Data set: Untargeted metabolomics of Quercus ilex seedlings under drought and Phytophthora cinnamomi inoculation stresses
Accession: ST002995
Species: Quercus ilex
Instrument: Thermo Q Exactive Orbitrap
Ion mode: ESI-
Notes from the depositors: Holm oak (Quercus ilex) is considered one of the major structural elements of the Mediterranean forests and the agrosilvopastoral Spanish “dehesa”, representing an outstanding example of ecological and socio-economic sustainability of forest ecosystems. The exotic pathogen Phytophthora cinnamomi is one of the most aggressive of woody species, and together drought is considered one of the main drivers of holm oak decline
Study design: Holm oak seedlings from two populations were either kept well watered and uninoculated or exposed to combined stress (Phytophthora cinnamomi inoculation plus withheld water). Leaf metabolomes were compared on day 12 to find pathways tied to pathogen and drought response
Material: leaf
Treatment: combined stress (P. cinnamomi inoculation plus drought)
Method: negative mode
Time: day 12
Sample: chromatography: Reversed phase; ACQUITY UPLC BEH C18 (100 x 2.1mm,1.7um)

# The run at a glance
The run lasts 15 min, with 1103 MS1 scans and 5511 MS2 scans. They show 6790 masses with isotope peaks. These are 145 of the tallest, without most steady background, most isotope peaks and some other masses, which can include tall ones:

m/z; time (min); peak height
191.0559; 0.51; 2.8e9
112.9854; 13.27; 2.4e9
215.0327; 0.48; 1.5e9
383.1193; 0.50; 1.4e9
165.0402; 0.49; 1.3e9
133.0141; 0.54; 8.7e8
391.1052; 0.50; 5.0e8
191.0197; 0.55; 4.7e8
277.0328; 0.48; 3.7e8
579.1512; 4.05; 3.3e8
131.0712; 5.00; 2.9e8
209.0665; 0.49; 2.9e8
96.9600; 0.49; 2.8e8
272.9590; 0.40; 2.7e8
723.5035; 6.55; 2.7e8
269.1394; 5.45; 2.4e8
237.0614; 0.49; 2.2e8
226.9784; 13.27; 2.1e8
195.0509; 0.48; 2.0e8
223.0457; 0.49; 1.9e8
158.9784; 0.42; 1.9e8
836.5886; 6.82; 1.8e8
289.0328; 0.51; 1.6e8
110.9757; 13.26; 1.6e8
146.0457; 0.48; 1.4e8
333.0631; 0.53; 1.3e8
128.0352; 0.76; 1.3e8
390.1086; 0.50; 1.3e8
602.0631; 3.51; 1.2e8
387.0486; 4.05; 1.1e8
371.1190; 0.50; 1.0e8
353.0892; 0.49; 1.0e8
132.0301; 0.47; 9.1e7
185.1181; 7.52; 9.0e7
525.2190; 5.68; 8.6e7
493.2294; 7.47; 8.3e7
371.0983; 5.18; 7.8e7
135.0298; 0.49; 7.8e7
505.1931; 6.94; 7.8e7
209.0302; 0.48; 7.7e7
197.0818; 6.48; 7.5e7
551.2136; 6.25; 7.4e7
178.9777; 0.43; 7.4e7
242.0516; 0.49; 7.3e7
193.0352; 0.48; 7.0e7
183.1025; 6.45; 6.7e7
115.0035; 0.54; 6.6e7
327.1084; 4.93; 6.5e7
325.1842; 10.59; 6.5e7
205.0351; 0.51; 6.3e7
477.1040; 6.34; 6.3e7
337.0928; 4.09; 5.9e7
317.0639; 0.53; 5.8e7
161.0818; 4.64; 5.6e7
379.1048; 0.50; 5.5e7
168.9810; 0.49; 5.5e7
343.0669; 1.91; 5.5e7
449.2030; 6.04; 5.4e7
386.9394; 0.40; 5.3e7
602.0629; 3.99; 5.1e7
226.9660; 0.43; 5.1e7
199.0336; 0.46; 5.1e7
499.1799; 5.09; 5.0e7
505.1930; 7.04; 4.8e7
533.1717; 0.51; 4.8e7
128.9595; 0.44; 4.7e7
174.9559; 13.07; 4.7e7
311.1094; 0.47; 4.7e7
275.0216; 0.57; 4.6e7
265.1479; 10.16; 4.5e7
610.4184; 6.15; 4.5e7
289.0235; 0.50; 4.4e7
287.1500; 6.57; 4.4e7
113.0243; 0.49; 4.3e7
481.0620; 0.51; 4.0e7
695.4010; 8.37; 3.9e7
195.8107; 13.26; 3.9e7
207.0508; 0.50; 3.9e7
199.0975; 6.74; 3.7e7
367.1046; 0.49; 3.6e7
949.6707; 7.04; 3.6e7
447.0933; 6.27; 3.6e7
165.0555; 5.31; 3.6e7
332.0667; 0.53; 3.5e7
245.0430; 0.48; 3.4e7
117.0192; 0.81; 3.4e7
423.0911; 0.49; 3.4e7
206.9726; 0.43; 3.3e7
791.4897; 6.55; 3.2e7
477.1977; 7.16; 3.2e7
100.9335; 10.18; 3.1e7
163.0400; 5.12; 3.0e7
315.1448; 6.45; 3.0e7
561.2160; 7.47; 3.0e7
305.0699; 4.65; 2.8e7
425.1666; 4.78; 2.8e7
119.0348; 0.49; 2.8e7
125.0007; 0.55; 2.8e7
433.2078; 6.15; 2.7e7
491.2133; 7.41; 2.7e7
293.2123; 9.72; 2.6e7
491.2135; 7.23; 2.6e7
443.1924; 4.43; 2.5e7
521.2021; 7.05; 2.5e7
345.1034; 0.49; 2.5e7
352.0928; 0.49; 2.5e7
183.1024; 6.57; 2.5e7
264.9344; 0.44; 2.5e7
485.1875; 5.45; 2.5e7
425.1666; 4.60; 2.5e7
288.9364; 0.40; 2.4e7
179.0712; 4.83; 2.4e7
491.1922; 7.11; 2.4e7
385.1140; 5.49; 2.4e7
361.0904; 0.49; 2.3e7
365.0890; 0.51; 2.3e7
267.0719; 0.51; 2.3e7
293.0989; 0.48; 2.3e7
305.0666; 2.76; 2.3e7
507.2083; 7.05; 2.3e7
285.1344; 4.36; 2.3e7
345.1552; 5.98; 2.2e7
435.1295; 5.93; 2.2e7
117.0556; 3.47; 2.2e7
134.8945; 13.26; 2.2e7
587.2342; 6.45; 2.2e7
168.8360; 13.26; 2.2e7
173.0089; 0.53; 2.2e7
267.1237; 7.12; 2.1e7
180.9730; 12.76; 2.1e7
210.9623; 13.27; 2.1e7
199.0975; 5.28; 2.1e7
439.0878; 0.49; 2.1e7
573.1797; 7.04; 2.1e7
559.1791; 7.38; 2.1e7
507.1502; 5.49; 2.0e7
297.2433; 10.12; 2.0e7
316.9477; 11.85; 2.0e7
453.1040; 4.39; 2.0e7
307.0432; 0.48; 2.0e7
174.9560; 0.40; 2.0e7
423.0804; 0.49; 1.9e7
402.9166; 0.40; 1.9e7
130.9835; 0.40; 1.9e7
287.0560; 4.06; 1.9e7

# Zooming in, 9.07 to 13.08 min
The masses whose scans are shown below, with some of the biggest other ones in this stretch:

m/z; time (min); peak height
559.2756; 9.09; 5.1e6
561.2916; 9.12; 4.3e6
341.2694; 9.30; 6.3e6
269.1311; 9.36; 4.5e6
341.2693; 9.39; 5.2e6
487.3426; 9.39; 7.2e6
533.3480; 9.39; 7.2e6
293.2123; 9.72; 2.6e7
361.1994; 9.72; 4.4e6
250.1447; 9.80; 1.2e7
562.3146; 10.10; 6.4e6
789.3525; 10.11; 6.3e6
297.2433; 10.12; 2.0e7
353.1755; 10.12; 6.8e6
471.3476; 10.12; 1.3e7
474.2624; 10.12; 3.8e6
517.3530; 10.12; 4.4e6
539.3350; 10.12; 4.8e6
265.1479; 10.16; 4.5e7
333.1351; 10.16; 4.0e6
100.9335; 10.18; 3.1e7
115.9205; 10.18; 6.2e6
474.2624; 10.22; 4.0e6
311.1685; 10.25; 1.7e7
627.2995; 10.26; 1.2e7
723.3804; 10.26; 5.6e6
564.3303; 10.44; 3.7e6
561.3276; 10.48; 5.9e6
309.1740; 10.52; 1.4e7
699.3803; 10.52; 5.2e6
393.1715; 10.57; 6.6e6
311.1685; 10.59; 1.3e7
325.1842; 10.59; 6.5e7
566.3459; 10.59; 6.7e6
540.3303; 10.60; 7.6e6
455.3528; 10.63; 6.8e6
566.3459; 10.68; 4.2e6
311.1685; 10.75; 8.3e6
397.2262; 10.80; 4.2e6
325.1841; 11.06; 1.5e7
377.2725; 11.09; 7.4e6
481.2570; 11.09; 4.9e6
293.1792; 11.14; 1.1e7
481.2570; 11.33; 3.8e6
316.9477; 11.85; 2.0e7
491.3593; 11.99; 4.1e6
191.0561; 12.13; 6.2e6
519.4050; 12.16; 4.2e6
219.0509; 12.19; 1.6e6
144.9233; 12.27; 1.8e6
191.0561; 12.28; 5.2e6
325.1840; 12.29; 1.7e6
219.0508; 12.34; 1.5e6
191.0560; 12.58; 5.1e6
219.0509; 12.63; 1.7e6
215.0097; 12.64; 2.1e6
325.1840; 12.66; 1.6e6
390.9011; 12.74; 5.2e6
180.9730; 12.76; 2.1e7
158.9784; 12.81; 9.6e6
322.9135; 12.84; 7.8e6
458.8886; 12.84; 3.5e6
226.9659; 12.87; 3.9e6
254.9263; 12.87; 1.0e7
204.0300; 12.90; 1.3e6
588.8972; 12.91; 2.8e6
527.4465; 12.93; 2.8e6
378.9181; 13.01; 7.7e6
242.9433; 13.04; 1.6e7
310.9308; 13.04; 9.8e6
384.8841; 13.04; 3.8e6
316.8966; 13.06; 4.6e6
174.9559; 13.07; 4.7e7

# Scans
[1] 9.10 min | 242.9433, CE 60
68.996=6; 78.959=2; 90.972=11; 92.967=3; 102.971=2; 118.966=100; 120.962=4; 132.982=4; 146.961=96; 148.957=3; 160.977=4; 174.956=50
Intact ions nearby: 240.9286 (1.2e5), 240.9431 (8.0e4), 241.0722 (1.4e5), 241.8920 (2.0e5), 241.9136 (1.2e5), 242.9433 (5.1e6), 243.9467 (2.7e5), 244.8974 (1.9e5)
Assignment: Likely inorganic or metal-containing ion.

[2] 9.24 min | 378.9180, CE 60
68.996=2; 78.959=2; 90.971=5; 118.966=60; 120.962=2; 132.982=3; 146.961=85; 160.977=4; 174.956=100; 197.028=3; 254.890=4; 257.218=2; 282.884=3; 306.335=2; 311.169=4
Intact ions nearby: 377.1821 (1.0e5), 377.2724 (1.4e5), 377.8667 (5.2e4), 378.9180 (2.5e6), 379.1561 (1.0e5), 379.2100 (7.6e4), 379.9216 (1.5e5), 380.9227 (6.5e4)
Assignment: Likely inorganic or metal-containing ion.

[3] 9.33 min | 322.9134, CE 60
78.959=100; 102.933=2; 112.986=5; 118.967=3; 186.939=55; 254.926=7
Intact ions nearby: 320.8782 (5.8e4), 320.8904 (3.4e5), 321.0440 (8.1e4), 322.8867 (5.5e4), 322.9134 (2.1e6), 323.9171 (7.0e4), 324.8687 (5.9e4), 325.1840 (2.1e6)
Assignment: Likely inorganic or metal-containing ion.

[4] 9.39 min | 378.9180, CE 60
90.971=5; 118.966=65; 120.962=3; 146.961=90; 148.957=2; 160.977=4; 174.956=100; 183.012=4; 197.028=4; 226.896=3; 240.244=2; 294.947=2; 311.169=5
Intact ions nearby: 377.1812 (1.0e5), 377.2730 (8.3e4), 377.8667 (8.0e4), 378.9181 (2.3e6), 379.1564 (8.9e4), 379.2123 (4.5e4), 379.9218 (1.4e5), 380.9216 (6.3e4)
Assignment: Likely inorganic or metal-containing ion.

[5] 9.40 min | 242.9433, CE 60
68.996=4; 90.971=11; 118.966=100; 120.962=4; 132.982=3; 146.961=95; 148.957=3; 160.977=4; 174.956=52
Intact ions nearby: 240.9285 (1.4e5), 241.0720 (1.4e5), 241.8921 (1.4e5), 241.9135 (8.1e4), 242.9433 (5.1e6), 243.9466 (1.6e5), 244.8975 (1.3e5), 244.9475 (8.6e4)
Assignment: Likely inorganic or metal-containing ion.

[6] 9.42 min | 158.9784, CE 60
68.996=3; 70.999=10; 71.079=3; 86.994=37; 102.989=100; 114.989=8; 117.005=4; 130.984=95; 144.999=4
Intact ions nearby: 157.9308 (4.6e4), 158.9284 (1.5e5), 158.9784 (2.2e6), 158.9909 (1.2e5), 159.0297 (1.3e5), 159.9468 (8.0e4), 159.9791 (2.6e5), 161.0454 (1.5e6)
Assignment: Likely magnesium adduct ion: MgC3H3O6-.

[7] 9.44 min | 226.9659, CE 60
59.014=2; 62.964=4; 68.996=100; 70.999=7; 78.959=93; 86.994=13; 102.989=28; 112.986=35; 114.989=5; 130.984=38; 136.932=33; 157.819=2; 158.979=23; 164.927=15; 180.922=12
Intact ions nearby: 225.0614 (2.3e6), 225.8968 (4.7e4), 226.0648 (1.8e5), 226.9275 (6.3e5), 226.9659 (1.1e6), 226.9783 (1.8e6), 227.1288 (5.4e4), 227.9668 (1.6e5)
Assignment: Likely inorganic or metal-containing ion. The spectrum may be mixed.

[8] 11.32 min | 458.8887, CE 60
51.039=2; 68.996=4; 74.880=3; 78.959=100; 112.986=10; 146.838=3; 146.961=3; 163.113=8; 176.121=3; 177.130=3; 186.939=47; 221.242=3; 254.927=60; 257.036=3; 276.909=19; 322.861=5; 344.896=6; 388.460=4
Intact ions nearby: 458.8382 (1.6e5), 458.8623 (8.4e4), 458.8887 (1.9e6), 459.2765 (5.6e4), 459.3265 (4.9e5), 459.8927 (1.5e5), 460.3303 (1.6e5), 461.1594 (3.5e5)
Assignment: Likely inorganic or metal-containing ion.

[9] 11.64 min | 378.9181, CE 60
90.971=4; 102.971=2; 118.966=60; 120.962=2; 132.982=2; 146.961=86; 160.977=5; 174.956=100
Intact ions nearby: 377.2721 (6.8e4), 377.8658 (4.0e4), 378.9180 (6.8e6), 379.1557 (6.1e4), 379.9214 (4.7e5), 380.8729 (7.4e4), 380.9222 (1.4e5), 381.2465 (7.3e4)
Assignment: Likely inorganic or metal-containing ion.

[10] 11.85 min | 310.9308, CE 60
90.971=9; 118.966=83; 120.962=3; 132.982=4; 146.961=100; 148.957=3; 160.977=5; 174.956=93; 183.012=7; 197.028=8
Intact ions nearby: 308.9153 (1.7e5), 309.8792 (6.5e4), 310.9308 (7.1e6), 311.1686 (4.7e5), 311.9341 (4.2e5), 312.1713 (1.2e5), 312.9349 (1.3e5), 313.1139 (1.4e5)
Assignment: Likely inorganic or metal-containing ion.

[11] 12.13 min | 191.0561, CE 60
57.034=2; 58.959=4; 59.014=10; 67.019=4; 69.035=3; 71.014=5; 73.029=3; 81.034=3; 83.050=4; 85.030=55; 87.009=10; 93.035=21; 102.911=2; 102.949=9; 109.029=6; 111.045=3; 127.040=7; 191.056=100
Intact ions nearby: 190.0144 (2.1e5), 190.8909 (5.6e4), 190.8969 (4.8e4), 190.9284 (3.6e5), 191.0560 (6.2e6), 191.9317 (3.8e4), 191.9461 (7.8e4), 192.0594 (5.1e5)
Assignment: Quinic acid, C7H12O6, [M-H]-, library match (level 2). SMILES O=C(O)C1(O)CC(O)C(O)C(O)C1.
Assigned peaks:
57.034 C3H5O- loss of C4H6O5
59.014 C2H3O2- acetate or sugar cross-ring ion
67.019 C4H3O- loss of C3H8O5
69.035 C4H5O- loss of C3H6O5
71.014 C3H3O2- loss of C4H8O4
73.029 C3H5O2- loss of C4H6O4
81.034 C5H5O- loss of C2H6O5
83.050 C5H7O- loss of C2H4O5
85.030 C4H5O2- loss of C3H6O4
87.009 C3H3O3- loss of C4H8O3
93.035 C6H5O-
109.029 C6H5O2-
111.045 C6H7O2- loss of CH4O4
127.040 C6H7O3- loss of CH2O2 + H2O
191.056 C7H11O6- (precursor)

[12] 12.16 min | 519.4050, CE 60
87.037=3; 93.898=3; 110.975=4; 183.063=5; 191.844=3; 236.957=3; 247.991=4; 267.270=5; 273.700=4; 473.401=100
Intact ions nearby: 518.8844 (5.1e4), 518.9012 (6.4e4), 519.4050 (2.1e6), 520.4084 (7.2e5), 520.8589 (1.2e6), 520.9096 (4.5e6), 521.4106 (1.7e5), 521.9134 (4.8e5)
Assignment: The ion is C32H55O5-.
Assigned peaks:
267.270 C18H35O-
473.401 C31H53O3- loss of CH2O2

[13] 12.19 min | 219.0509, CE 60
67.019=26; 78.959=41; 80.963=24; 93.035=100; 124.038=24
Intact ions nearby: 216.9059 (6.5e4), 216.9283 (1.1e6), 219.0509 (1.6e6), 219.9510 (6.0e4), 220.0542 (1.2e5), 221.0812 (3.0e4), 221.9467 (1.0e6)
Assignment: The ion is C8H11O7-.
Assigned peaks:
67.019 C4H3O- loss of C4H8O6
93.035 C6H5O- loss of C2H6O6

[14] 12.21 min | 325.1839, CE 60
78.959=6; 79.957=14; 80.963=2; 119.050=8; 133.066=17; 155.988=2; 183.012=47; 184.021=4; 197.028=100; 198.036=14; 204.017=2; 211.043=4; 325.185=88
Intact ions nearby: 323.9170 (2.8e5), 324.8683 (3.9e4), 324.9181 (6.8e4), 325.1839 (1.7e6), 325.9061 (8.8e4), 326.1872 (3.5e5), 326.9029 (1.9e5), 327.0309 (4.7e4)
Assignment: Likely formula C18H30O3S ([M-H]-, ion C18H29O3S-). Likely class: Benzene and substituted derivatives.
Assigned peaks:
119.050 C8H7O-
133.066 C9H9O- loss of C9H20O2S
183.012 C8H7O3S- loss of C10H22
197.028 C9H9O3S- loss of C9H20
198.036 C9H10O3S-•
211.043 C10H11O3S- loss of C8H18
325.185 C18H29O3S- (precursor)
Ranked candidates for C18H30O3S [M-H]-:
4-dodecan-3-ylbenzenesulfonic acid, CCCCCCCCCC(CC)c1ccc(S(=O)(=O)O)cc1, p=13%
none of these, p=87%

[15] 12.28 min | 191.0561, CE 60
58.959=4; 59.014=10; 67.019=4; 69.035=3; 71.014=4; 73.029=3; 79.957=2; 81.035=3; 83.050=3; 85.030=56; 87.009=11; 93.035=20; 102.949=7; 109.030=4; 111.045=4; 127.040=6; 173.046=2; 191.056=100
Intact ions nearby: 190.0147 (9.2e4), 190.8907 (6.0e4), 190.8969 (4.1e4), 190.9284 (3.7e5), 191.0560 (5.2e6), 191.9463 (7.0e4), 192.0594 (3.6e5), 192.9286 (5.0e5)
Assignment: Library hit: Quinic acid; C7H12O6; [M-H]-; C(=O)(O)C1(O)CC(O)C(O)C(O)C1.
Assigned peaks:
59.014 C2H3O2- acetate or sugar cross-ring ion
67.019 C4H3O- loss of C3H8O5
69.035 C4H5O- loss of C3H6O5
71.014 C3H3O2- loss of C4H8O4
73.029 C3H5O2- loss of C4H6O4
81.035 C5H5O- loss of C2H6O5
83.050 C5H7O- loss of C2H4O5
85.030 C4H5O2- loss of C3H6O4
87.009 C3H3O3- loss of C4H8O3
93.035 C6H5O-
109.030 C6H5O2-
111.045 C6H7O2- loss of CH4O4
127.040 C6H7O3- loss of CH2O2 + H2O
173.046 C7H9O5- loss of H2O
191.056 C7H11O6- (precursor)

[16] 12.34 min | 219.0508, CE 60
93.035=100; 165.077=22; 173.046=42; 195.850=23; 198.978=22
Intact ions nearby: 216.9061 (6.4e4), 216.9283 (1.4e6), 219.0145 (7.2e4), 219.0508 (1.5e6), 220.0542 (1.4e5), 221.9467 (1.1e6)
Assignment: The ion is C8H11O7-.
Assigned peaks:
93.035 C6H5O- loss of C2H6O6
173.046 C7H9O5- loss of CH2O2

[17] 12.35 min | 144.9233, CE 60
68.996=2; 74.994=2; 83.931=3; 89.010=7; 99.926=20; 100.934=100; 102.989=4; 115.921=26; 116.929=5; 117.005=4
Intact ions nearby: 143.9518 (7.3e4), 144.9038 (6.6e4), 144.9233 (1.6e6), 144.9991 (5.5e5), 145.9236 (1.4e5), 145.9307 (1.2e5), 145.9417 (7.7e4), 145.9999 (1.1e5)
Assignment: Likely inorganic or metal-containing ion.

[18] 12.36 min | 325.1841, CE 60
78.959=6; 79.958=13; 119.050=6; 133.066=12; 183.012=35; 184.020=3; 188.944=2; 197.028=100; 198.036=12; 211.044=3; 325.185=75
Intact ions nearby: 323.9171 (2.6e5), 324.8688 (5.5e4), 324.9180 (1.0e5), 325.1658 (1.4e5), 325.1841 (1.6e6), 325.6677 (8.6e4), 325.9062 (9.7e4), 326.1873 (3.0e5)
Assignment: Likely formula C18H30O3S ([M-H]-, ion C18H29O3S-). Likely class: Benzene and substituted derivatives.
Assigned peaks:
119.050 C8H7O-
133.066 C9H9O- loss of C9H20O2S
183.012 C8H7O3S- loss of C10H22
197.028 C9H9O3S- loss of C9H20
198.036 C9H10O3S-•
325.185 C18H29O3S- (precursor)
Ranked candidates for C18H30O3S [M-H]-:
4-dodecan-3-ylbenzenesulfonic acid, CCCCCCCCCC(CC)c1ccc(S(=O)(=O)O)cc1, p=13%
none of these, p=87%

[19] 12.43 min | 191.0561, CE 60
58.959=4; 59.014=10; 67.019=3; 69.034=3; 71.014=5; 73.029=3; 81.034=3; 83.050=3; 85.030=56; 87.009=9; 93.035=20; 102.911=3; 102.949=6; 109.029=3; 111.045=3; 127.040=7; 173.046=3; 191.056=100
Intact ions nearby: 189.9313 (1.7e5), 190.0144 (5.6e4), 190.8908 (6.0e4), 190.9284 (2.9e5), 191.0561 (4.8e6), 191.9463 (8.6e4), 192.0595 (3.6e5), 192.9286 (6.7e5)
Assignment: Quinic acid, C7H12O6, [M-H]-, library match (level 2). SMILES O=C(O)C1(O)CC(O)C(O)C(O)C1.
Assigned peaks:
59.014 C2H3O2- acetate or sugar cross-ring ion
67.019 C4H3O- loss of C3H8O5
69.034 C4H5O- loss of C3H6O5
71.014 C3H3O2- loss of C4H8O4
73.029 C3H5O2- loss of C4H6O4
81.034 C5H5O- loss of C2H6O5
83.050 C5H7O- loss of C2H4O5
85.030 C4H5O2- loss of C3H6O4
87.009 C3H3O3- loss of C4H8O3
93.035 C6H5O-
109.029 C6H5O2-
111.045 C6H7O2- loss of CH4O4
127.040 C6H7O3- loss of CH2O2 + H2O
173.046 C7H9O5- loss of H2O
191.056 C7H11O6- (precursor)

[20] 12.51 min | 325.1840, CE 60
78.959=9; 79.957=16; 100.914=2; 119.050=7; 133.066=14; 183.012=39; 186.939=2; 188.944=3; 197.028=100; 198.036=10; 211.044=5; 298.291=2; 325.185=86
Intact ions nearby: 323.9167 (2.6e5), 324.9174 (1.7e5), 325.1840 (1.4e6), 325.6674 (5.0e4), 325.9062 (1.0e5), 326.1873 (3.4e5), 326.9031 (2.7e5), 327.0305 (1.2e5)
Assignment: Likely formula C18H30O3S ([M-H]-, ion C18H29O3S-).
Assigned peaks:
119.050 C8H7O-
133.066 C9H9O- loss of C9H20O2S
183.012 C8H7O3S- loss of C10H22
197.028 C9H9O3S- loss of C9H20
198.036 C9H10O3S-•
211.044 C10H11O3S- loss of C8H18
325.185 C18H29O3S- (precursor)
Ranked candidates for C18H30O3S [M-H]-:
4-dodecan-3-ylbenzenesulfonic acid, CCCCCCCCCC(CC)c1ccc(S(=O)(=O)O)cc1, p=13%
none of these, p=87%

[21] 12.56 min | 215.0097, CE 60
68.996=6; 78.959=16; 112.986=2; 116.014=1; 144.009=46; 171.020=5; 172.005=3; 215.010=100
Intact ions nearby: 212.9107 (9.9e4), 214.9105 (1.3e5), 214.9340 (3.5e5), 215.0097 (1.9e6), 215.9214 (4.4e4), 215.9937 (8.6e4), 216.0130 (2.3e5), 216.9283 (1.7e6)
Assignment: Likely formula C10H4N2O4 ([M-H]-, ion C10H3N2O4-).
Ranked candidates for C10H4N2O4 [M-H]-:
pyrrolo[3,4-f]isoindole-1,3,5,7-tetrone, O=c1[nH]c(=O)c2cc3c(=O)[nH]c(=O)c3cc12, p=49%
pyrrolo[3,4-e]isoindole-1,3,6,8-tetrone, O=c1[nH]c(=O)c2c1ccc1c(=O)[nH]c(=O)c12, p=11%
3,5-diiminofuro[3,4-f][2]benzofuran-1,7-dione, N=c1oc(=O)c2cc3c(=O)oc(=N)c3cc12, p=4%
none of these, p=36%

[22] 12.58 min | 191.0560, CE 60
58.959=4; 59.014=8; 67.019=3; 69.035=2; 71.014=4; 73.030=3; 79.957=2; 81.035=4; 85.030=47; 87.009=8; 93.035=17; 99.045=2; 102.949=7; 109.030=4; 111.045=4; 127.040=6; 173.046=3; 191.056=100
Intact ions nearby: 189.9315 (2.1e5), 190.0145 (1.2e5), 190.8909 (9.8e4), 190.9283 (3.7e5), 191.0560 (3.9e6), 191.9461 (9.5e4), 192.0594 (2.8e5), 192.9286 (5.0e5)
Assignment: Neutral formula C7H12O6 ([M-H]-); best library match Quinic acid, SMILES O=C(O)C1(O)CC(O)C(O)C(O)C1.
Assigned peaks:
59.014 C2H3O2- acetate or sugar cross-ring ion
67.019 C4H3O- loss of C3H8O5
69.035 C4H5O- loss of C3H6O5
71.014 C3H3O2- loss of C4H8O4
73.030 C3H5O2- loss of C4H6O4
81.035 C5H5O- loss of C2H6O5
85.030 C4H5O2- loss of C3H6O4
87.009 C3H3O3- loss of C4H8O3
93.035 C6H5O-
99.045 C5H7O2- loss of C2H4O4
109.030 C6H5O2-
111.045 C6H7O2- loss of CH4O4
127.040 C6H7O3- loss of CH2O2 + H2O
173.046 C7H9O5- loss of H2O
191.056 C7H11O6- (precursor)

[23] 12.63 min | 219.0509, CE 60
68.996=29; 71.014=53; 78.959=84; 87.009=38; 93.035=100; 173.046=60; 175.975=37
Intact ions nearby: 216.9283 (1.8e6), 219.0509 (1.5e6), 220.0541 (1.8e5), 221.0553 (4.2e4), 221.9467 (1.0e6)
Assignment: The ion is C8H11O7-.
Assigned peaks:
71.014 C3H3O2- loss of C5H8O5
87.009 C3H3O3- loss of C5H8O4
93.035 C6H5O- loss of C2H6O6
173.046 C7H9O5- loss of CH2O2

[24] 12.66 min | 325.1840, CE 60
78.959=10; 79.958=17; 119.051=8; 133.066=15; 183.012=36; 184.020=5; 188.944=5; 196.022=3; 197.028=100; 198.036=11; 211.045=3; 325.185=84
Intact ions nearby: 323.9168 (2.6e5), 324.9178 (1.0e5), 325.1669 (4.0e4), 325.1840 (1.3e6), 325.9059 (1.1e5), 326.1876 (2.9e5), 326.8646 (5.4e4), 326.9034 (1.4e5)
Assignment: Likely formula C18H30O3S ([M-H]-, ion C18H29O3S-).
Assigned peaks:
119.051 C8H7O-
133.066 C9H9O- loss of C9H20O2S
183.012 C8H7O3S- loss of C10H22
197.028 C9H9O3S- loss of C9H20
198.036 C9H10O3S-•
325.185 C18H29O3S- (precursor)
Ranked candidates for C18H30O3S [M-H]-:
4-dodecan-3-ylbenzenesulfonic acid, CCCCCCCCCC(CC)c1ccc(S(=O)(=O)O)cc1, p=13%
none of these, p=87%

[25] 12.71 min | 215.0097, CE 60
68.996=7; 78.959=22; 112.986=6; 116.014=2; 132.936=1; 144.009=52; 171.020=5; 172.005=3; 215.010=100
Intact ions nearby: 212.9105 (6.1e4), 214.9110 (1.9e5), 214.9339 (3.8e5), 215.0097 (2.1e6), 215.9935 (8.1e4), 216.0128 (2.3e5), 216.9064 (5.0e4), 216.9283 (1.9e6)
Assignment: Likely formula C10H4N2O4 ([M-H]-, ion C10H3N2O4-).
Ranked candidates for C10H4N2O4 [M-H]-:
pyrrolo[3,4-f]isoindole-1,3,5,7-tetrone, O=c1[nH]c(=O)c2cc3c(=O)[nH]c(=O)c3cc12, p=49%
pyrrolo[3,4-e]isoindole-1,3,6,8-tetrone, O=c1[nH]c(=O)c2c1ccc1c(=O)[nH]c(=O)c12, p=11%
3,5-diiminofuro[3,4-f][2]benzofuran-1,7-dione, N=c1oc(=O)c2cc3c(=O)oc(=N)c3cc12, p=4%
none of these, p=36%

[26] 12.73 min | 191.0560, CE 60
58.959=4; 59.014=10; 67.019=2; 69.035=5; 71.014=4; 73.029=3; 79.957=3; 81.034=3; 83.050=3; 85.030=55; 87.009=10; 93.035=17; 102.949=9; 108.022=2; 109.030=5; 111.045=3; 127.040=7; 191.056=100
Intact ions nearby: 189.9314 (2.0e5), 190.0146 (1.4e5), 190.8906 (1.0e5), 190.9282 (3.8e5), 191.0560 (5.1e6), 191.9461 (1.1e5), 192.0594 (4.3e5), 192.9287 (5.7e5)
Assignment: [M-H]-, C7H12O6, O=C(O)C1(O)CC(O)C(O)C(O)C1, Quinic acid [level 2].
Assigned peaks:
59.014 C2H3O2- acetate or sugar cross-ring ion
67.019 C4H3O- loss of C3H8O5
69.035 C4H5O- loss of C3H6O5
71.014 C3H3O2- loss of C4H8O4
73.029 C3H5O2- loss of C4H6O4
81.034 C5H5O- loss of C2H6O5
83.050 C5H7O- loss of C2H4O5
85.030 C4H5O2- loss of C3H6O4
87.009 C3H3O3- loss of C4H8O3
93.035 C6H5O-
109.030 C6H5O2-
111.045 C6H7O2- loss of CH4O4
127.040 C6H7O3- loss of CH2O2 + H2O
191.056 C7H11O6- (precursor)

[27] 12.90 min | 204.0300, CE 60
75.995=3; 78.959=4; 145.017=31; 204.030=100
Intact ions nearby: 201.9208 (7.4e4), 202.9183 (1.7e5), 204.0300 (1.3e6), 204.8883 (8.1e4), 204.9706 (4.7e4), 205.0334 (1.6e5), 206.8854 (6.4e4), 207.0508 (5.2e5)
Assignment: Likely formula C10H7NO4 ([M-H]-, ion C10H6NO4-).

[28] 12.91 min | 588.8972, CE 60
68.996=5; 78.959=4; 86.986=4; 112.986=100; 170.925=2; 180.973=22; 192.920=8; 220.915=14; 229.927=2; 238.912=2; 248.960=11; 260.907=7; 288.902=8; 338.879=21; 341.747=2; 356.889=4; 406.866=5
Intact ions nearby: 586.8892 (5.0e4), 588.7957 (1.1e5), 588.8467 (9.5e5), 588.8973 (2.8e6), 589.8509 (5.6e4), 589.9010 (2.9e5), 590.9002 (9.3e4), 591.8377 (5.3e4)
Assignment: Likely inorganic or metal-containing ion.

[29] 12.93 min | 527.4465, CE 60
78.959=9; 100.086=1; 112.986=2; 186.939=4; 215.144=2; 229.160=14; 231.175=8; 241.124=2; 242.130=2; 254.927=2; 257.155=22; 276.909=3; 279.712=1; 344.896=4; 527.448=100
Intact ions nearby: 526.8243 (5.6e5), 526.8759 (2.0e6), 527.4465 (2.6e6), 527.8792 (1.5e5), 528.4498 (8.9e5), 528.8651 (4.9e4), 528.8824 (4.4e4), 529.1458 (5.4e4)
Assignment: Likely formula C35H60O3 ([M-H]-, ion C35H59O3-).
Assigned peaks:
215.144 C15H19O-
229.160 C16H21O-
231.175 C16H23O-
241.124 C16H17O2-
257.155 C17H21O2-
527.448 C35H59O3- (precursor)
Ranked candidates for C35H60O3 [M-H]-:
CCCCCCCCCCCCCCCCCCOC(=O)C=Cc1cc(C(C)(C)C)c(O)c(C(C)(C)C)c1, p=19%
CCCCCCCCCCCCCCCCCCOC(=O)C=Cc1cc(C(C)(C)C)cc(C(C)(C)C)c1O, p=10%
none of these, p=71%

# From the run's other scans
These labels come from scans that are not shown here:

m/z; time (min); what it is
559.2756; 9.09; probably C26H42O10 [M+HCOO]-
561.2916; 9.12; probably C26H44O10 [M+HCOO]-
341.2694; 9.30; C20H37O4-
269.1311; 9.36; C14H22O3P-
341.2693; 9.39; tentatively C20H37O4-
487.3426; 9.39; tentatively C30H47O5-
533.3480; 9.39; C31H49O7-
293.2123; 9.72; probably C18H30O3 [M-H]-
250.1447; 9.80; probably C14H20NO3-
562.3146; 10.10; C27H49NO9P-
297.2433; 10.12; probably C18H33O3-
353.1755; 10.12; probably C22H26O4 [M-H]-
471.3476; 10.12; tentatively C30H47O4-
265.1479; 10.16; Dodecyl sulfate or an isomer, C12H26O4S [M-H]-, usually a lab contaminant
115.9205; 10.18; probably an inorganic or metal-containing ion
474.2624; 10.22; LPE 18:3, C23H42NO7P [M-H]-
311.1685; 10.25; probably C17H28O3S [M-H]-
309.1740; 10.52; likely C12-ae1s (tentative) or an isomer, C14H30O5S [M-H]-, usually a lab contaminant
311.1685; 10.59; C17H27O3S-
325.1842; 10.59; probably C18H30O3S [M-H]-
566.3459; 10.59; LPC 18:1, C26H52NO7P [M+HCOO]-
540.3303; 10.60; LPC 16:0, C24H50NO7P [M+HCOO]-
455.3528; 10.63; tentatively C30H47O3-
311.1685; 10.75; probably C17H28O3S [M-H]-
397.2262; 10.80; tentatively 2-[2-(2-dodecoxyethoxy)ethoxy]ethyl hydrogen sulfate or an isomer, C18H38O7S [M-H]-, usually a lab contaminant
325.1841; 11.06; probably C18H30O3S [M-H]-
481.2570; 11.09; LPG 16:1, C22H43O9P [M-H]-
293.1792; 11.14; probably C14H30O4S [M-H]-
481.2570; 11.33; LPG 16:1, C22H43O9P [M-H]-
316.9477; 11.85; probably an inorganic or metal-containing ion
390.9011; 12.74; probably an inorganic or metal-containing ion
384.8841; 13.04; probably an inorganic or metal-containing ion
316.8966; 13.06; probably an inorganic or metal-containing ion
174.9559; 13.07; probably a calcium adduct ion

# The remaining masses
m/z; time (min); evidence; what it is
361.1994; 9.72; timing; probably [M-H+HCOONa]- of the molecule that gives 293.2123 (C18H30O3)
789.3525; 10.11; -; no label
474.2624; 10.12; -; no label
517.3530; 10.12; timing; probably [M+HCOO]- of the molecule that gives 471.3476 (tentatively C30H48O4)
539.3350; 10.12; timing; probably [M-H+HCOONa]- of the molecule that gives 471.3476 (tentatively C30H48O4)
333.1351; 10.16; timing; probably [M-H+HCOONa]- of the molecule that gives 265.1479 (Dodecyl sulfate or an isomer), usually a lab contaminant
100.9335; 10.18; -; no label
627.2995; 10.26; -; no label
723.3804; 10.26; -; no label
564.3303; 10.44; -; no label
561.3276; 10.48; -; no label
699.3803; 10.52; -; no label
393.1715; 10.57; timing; probably [M-H+HCOONa]- of the molecule that gives 325.1842 (C18H30O3S)
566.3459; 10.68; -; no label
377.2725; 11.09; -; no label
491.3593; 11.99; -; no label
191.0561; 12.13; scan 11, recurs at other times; putatively Quinic acid, C7H12O6 [M-H]- (perhaps background, or a peak's tail)
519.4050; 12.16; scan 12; C32H55O5-
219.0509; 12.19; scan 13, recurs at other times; C8H11O7- (perhaps background, or a peak's tail)
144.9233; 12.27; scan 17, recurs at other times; probably an inorganic or metal-containing ion (perhaps background, or a peak's tail)
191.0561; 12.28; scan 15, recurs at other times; putatively Quinic acid, C7H12O6 [M-H]- (perhaps background, or a peak's tail)
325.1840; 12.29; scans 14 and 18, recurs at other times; probably C18H30O3S [M-H]- (perhaps background, or a peak's tail)
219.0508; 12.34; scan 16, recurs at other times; C8H11O7- (perhaps background, or a peak's tail)
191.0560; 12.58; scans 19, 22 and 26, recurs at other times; putatively Quinic acid, C7H12O6 [M-H]- (perhaps background, or a peak's tail)
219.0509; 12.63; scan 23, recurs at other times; C8H11O7- (perhaps background, or a peak's tail)
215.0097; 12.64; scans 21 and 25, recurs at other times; probably C10H4N2O4 [M-H]- (perhaps background, or a peak's tail)
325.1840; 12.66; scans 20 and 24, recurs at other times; probably C18H30O3S [M-H]- (perhaps background, or a peak's tail)
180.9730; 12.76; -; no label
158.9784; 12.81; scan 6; probably a magnesium adduct ion
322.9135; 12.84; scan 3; probably an inorganic or metal-containing ion
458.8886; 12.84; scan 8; probably an inorganic or metal-containing ion
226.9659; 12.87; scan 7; probably an inorganic or metal-containing ion
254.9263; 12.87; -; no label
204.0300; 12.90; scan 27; probably C10H7NO4 [M-H]-
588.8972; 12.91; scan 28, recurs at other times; probably an inorganic or metal-containing ion (perhaps background, or a peak's tail)
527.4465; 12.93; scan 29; probably C35H60O3 [M-H]-
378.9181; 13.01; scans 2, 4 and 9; probably an inorganic or metal-containing ion
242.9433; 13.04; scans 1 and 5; probably an inorganic or metal-containing ion
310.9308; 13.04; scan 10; probably an inorganic or metal-containing ion

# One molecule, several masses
- At 9.72 min, 2 masses probably come from one molecule, C18H30O3: 293.2123 [M-H]- and 361.1994 [M-H+HCOONa]-.
- At 10.12 min, 3 masses probably come from one molecule, C30H48O4: 471.3476 [M-H]-, 517.3530 [M+HCOO]- and 539.3350 [M-H+HCOONa]-.
- At 10.16 min, 2 masses probably come from one molecule, Dodecyl sulfate or an isomer (C12H26O4S), usually a lab contaminant: 265.1479 [M-H]- and 333.1351 [M-H+HCOONa]-.
- At 10.59 min, 2 masses probably come from one molecule, C18H30O3S: 325.1842 [M-H]- and 393.1715 [M-H+HCOONa]-.